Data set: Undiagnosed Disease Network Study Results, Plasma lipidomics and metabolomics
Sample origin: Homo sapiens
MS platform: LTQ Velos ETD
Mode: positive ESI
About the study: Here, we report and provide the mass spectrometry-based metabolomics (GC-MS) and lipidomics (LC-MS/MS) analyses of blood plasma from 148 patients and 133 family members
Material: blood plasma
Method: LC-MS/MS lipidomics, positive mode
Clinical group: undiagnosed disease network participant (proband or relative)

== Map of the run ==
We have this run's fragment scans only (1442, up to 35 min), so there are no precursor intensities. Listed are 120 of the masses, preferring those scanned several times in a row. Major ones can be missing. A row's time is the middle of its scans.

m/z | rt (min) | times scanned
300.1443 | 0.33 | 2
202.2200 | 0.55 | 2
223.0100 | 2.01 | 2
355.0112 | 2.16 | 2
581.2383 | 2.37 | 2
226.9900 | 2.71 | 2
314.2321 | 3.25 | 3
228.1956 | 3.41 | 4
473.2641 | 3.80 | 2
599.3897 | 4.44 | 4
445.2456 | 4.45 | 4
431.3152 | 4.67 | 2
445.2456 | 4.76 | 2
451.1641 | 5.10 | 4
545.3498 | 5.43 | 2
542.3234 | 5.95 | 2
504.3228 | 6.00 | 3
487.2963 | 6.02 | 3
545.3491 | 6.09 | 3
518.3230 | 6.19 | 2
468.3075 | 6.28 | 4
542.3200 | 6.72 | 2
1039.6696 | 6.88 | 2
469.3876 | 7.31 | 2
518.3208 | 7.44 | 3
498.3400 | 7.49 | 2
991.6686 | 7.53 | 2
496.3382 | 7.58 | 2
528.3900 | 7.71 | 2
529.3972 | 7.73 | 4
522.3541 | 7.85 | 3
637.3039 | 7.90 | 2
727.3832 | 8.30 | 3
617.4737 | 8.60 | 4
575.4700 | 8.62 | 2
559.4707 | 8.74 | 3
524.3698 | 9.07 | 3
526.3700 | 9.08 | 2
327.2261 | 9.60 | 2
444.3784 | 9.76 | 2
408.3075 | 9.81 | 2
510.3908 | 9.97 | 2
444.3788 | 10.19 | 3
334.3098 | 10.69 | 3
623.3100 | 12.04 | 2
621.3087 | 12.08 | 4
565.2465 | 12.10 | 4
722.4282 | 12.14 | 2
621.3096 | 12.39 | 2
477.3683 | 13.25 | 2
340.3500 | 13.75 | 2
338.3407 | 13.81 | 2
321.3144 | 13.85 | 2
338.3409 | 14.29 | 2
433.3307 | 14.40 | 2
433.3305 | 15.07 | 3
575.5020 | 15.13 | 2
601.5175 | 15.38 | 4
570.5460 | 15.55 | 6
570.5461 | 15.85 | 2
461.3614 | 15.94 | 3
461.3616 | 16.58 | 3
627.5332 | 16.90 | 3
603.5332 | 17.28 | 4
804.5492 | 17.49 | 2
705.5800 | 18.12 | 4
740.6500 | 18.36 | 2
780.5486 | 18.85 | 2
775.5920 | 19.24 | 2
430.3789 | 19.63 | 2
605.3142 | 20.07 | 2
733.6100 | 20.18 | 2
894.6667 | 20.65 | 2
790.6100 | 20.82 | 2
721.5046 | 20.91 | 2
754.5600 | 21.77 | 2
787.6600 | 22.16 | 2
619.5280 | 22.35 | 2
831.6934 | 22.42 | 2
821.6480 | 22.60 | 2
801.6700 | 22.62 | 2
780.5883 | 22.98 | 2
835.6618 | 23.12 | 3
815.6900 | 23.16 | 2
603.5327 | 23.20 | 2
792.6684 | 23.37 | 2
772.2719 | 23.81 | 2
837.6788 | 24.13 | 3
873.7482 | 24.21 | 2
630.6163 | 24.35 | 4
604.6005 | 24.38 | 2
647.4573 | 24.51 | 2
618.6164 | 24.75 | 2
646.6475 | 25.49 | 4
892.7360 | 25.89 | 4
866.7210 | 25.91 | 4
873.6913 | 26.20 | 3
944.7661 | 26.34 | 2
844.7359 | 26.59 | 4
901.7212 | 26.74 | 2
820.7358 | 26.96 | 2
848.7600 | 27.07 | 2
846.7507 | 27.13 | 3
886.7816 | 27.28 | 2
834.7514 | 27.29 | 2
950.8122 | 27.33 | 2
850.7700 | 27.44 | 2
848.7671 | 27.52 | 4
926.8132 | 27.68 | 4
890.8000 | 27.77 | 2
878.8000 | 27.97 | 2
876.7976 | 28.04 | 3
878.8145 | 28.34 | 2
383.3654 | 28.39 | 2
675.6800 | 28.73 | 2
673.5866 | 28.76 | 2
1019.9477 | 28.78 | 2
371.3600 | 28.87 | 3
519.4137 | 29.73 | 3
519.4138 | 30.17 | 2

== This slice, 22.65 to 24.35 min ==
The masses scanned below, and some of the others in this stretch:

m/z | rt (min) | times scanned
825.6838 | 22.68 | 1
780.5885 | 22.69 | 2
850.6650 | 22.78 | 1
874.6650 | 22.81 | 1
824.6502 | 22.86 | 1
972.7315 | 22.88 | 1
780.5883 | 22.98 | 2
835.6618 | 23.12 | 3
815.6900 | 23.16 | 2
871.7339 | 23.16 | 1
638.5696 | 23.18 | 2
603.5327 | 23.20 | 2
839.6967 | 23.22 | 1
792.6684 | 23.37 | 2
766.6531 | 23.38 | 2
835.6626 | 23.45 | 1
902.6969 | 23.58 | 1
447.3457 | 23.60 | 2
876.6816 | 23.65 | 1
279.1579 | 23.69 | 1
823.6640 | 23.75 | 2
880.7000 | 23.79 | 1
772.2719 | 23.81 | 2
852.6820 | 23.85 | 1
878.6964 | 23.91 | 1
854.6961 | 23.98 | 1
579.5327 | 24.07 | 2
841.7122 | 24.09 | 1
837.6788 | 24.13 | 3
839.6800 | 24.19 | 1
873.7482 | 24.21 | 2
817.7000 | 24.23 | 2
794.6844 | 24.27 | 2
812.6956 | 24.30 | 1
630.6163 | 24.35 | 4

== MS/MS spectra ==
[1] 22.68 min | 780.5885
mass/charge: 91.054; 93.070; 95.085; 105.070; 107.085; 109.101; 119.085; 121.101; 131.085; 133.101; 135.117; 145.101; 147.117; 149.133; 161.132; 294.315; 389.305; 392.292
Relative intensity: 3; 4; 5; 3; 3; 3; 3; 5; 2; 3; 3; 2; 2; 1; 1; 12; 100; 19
Ion formula C45H83NO7P+; adduct and structure open.
Peak formulas, by exact mass:
- 392.292 C20H43NO4P+
- 389.305 C25H41O3+
- 294.315 C20H40N+
- 121.101 C9H13+
- 95.085 C7H11+
- 93.070 C7H9+

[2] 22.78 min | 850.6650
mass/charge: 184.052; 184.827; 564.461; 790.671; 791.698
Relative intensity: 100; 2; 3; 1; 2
Tentatively the lipid PC 42:3 (C50H94NO8P, [M+H-H2O]+).

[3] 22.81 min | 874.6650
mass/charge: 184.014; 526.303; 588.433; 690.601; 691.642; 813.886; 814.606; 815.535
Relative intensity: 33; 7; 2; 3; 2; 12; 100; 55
Ion formula C52H93NO7P+; adduct and structure open. A better scan would help confirm this.

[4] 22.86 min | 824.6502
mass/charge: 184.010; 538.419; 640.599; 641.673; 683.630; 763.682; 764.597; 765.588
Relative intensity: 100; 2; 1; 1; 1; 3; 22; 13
Tentative composition C48H91NO7P+. A better scan would help confirm this. Much of the strong signal is not assigned to this ion.

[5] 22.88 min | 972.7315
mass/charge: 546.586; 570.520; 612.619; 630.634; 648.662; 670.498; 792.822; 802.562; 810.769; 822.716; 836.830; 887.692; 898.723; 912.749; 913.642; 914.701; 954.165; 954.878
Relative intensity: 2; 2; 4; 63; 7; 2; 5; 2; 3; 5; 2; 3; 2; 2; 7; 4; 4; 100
Tentative composition C54H102NO13+. A better scan would help confirm this. Much of the strong signal is not assigned to this ion.

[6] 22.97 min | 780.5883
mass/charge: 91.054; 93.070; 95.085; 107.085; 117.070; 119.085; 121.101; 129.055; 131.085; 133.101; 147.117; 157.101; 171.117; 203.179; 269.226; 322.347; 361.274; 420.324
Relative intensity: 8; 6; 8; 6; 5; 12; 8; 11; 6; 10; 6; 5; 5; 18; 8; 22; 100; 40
Ion formula C45H83NO7P+; adduct and structure open.
Peak formulas, by exact mass:
- 420.324 C22H47NO4P+
- 361.274 C23H37O3+
- 322.347 C22H44N+
- 269.226 C20H29+
- 203.179 C15H23+
- 171.117 C13H15+
- 157.101 C12H13+
- 147.117 C11H15+
- 133.101 C10H13+
- 131.085 C10H11+
- 129.055 C6H9O3+
- 121.101 C9H13+
- 119.085 C9H11+
- 117.070 C9H9+
- 107.085 C8H11+
- 95.085 C7H11+
- 93.070 C7H9+
- 91.054 C7H7+

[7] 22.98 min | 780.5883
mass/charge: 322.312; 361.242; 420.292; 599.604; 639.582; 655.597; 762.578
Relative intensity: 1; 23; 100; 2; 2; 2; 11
Tentative composition C45H83NO7P+.
Peak formulas, by exact mass:
- 762.578 C45H81NO6P+ loss of H2O

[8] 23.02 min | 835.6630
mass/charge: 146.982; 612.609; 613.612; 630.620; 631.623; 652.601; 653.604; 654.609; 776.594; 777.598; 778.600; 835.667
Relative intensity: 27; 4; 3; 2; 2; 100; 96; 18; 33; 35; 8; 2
[M+Na]+ of SM 42:2;O2, C47H93N2O6P.
Peak formulas, by exact mass:
- 835.667 precursor
- 776.594 C44H84NNaO6P+ loss of C3H9N
- 146.982 C2H5NaO4P+

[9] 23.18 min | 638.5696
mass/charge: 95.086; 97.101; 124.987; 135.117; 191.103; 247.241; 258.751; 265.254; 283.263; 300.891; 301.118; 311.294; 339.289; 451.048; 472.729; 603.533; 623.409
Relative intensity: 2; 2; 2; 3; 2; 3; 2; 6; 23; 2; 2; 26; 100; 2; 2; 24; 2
Level 3: DG 18:1_18:1 | C39H72O5 | [M+NH4]+. Chain lengths come from the fragments; sn-positions and double-bond positions are open.
Peak formulas, by exact mass:
- 603.533 C39H71O4+ loss of H2O + NH3
- 339.289 C21H39O3+
- 311.294 C20H39O2+
- 283.263 C18H35O2+

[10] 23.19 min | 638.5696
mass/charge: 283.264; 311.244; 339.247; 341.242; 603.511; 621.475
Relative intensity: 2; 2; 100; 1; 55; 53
Tentative composition C39H76NO5+. Much of the strong signal is not assigned to this ion.

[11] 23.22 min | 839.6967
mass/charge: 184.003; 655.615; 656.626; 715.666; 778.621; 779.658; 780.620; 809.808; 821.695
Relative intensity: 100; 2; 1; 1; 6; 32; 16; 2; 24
Tentative composition C49H96N2O6P+. A better scan would help confirm this.

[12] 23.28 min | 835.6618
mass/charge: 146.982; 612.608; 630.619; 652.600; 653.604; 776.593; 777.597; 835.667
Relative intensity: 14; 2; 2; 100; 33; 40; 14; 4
Ion C47H93N2NaO6P+, likely [M+Na]+ of C47H93N2O6P; structure open.
Peak formulas, by exact mass:
- 835.667 precursor
- 776.593 C44H84NNaO6P+ loss of C3H9N
- 146.982 C2H5NaO4P+

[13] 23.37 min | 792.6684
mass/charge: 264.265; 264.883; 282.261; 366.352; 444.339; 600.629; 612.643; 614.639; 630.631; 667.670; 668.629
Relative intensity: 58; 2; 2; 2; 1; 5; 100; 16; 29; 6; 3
Likely the lipid HexCer 42:2;O2 (C48H91NO8, [M+H-H2O]+).
Peak formulas, by exact mass:
- 612.643 C43H82N+ loss of C5H8O7

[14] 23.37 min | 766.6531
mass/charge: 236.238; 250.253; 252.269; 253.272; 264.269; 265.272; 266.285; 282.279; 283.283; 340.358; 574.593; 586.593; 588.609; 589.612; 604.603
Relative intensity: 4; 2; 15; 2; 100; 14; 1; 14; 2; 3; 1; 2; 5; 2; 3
Ion C46H88NO7+, likely [M+H-H2O]+ of C46H89NO8; structure open. Class: Sphingolipids.
Peak formulas, by exact mass:
- 588.609 C40H78NO+ loss of C6H10O6
- 282.279 C18H36NO+
- 264.269 C18H34N+
- 252.269 C17H34N+

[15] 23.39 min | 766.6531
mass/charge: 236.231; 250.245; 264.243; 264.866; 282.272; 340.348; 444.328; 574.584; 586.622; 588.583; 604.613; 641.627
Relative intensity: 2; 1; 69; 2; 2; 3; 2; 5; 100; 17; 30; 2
Ion formula C46H88NO7+; adduct and structure open. A better scan would help confirm this.

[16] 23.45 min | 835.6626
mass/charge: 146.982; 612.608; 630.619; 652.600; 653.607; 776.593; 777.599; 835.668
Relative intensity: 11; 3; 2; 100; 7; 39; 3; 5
[M+Na]+ of SM 42:2;O2, C47H93N2O6P.
Peak formulas, by exact mass:
- 835.668 precursor
- 776.593 C44H84NNaO6P+ loss of C3H9N
- 146.982 C2H5NaO4P+

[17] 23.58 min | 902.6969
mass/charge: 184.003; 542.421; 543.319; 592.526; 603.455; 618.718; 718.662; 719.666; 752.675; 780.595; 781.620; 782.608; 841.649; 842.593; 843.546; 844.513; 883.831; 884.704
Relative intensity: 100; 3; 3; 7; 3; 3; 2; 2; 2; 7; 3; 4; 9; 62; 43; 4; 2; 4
Tentative composition C54H97NO7P+. A better scan would help confirm this.

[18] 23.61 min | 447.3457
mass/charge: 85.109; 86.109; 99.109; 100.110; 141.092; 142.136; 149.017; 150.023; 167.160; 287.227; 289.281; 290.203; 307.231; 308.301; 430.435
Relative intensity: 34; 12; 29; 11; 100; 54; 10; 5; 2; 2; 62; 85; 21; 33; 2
Tentative composition C28H47O4+. Much of the strong signal is not assigned to this ion.

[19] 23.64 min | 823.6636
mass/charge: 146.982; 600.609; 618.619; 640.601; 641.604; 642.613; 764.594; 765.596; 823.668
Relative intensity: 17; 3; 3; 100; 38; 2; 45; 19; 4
Ion C46H93N2NaO6P+, likely [M+Na]+ of C46H93N2O6P; structure open. Class: Sphingolipids.
Peak formulas, by exact mass:
- 823.668 precursor
- 764.594 C43H84NNaO6P+ loss of C3H9N
- 146.982 C2H5NaO4P+

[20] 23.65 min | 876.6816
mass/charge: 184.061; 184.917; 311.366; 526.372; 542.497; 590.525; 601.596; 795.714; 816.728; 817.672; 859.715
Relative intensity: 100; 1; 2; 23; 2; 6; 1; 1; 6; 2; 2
Likely the lipid PC O-44:6 (C52H94NO7P, [M+H]+). A better scan would help confirm this.
Peak formulas, by exact mass:
- 590.525 C34H73NO4P+
- 184.061 C8H10NO4+

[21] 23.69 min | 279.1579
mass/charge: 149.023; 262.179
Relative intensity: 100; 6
Ion C16H23O4+, likely [M+H]+ of C16H22O4; structure open. Class: Benzene and substituted derivatives. A better scan would help confirm this.
Ranked candidates for C16H22O4 [M+H]+:
- Dibutyl phthalate, CCCCOC(=O)c1ccccc1C(=O)OCCCC: 0.25
- Diisobutyl phthalate, CC(C)COC(=O)c1ccccc1C(=O)OCC(C)C: 0.07
- Octyl hydrogen phthalate, CCCCCCCCOC(=O)c1ccccc1C(=O)O: 0.06
- other: 0.62
Peak formulas, by exact mass:
- 149.023 C8H5O3+ loss of C8H18O

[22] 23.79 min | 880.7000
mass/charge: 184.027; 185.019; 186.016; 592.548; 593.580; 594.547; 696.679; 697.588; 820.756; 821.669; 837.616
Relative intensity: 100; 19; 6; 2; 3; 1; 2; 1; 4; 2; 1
Tentative composition C52H97NO7P+. What was isolated is the M+2 isotope of that ion.

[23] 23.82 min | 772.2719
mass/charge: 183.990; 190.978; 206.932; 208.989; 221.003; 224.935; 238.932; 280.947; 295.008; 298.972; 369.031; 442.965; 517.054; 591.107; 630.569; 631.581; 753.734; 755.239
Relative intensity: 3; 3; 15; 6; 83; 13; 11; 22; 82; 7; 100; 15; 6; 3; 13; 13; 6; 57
Likely siloxane background ion. A better scan would help confirm this.

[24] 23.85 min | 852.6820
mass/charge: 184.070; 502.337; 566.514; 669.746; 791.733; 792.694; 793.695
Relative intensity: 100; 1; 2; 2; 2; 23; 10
Tentative composition C50H95NO7P+.

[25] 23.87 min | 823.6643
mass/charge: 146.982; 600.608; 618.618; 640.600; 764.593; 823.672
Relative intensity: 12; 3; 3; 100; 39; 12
Ion C46H93N2NaO6P+, likely [M+Na]+ of C46H93N2O6P; structure open. Class: Sphingolipids.
Peak formulas, by exact mass:
- 823.672 precursor
- 764.593 C43H84NNaO6P+ loss of C3H9N
- 146.982 C2H5NaO4P+

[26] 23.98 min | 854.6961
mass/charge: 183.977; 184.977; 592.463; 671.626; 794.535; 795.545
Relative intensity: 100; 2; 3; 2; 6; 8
Tentative composition C50H97NO7P+. A better scan would help confirm this.

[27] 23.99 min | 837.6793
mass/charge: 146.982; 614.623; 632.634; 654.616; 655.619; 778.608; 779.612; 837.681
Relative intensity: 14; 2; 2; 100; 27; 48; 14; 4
Ion C47H95N2NaO6P+, likely [M+Na]+ of C47H95N2O6P; structure open. Class: Sphingolipids.
Peak formulas, by exact mass:
- 837.681 precursor
- 778.608 C44H86NNaO6P+ loss of C3H9N
- 146.982 C2H5NaO4P+

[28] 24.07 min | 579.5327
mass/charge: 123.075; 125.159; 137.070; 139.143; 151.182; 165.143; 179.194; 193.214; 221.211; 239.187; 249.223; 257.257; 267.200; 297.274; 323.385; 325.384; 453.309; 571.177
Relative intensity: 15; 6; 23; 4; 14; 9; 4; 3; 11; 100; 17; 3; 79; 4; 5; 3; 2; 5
Ion formula C37H71O4+; adduct and structure open. A better scan would help confirm this.

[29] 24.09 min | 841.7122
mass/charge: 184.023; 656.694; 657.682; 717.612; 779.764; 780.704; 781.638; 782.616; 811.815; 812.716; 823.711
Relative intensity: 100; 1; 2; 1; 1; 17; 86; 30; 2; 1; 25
Tentative composition C49H98N2O6P+. A better scan would help confirm this.

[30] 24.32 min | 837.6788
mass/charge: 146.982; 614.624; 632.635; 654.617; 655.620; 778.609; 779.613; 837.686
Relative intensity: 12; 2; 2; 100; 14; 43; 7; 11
Ion C47H95N2NaO6P+, likely [M+Na]+ of C47H95N2O6P; structure open. Class: Sphingolipids.
Peak formulas, by exact mass:
- 837.686 precursor
- 778.609 C44H86NNaO6P+ loss of C3H9N
- 146.982 C2H5NaO4P+

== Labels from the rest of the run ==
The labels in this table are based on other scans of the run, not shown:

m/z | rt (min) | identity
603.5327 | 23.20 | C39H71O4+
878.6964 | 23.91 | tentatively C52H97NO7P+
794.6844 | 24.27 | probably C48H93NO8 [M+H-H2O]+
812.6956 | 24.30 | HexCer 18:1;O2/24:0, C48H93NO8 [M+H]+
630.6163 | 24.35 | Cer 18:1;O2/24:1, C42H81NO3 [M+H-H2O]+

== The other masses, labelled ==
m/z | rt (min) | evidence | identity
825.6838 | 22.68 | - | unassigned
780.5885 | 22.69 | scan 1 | C45H83NO7P+
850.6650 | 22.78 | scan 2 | tentatively PC 42:3, C50H94NO8P [M+H-H2O]+
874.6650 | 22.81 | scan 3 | probably C52H93NO7P+
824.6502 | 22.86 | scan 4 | tentatively C48H91NO7P+ (the spectrum may be mixed)
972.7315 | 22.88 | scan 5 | tentatively C54H102NO13+ (the spectrum may be mixed)
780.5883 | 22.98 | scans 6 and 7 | C45H83NO7P+
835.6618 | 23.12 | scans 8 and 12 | SM 42:2;O2, C47H93N2O6P [M+Na]+
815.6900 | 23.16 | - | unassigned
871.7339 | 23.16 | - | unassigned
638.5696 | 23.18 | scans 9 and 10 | DG 18:1_18:1, C39H72O5 [M+NH4]+
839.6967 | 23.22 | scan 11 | tentatively C49H96N2O6P+
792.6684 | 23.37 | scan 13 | likely HexCer 42:2;O2, C48H91NO8 [M+H-H2O]+
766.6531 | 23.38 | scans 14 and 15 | probably C46H89NO8 [M+H-H2O]+
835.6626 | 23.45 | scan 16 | SM 42:2;O2, C47H93N2O6P [M+Na]+
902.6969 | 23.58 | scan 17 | tentatively C54H97NO7P+
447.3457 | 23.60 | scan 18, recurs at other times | tentatively C28H47O4+ (the spectrum may be mixed) (perhaps background, or a peak's tail)
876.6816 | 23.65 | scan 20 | likely PC O-44:6, C52H94NO7P [M+H]+
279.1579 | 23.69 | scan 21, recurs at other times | probably C16H22O4 [M+H]+ (perhaps background, or a peak's tail)
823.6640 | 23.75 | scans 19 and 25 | probably C46H93N2O6P [M+Na]+
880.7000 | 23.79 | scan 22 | perhaps an isotope peak of C52H97NO7P+
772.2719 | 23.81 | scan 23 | probably a siloxane background ion
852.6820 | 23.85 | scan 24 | tentatively C50H95NO7P+
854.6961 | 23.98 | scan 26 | tentatively C50H97NO7P+
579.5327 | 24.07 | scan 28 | probably C37H71O4+
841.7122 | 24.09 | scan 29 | tentatively C49H98N2O6P+
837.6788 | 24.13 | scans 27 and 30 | probably C47H95N2O6P [M+Na]+
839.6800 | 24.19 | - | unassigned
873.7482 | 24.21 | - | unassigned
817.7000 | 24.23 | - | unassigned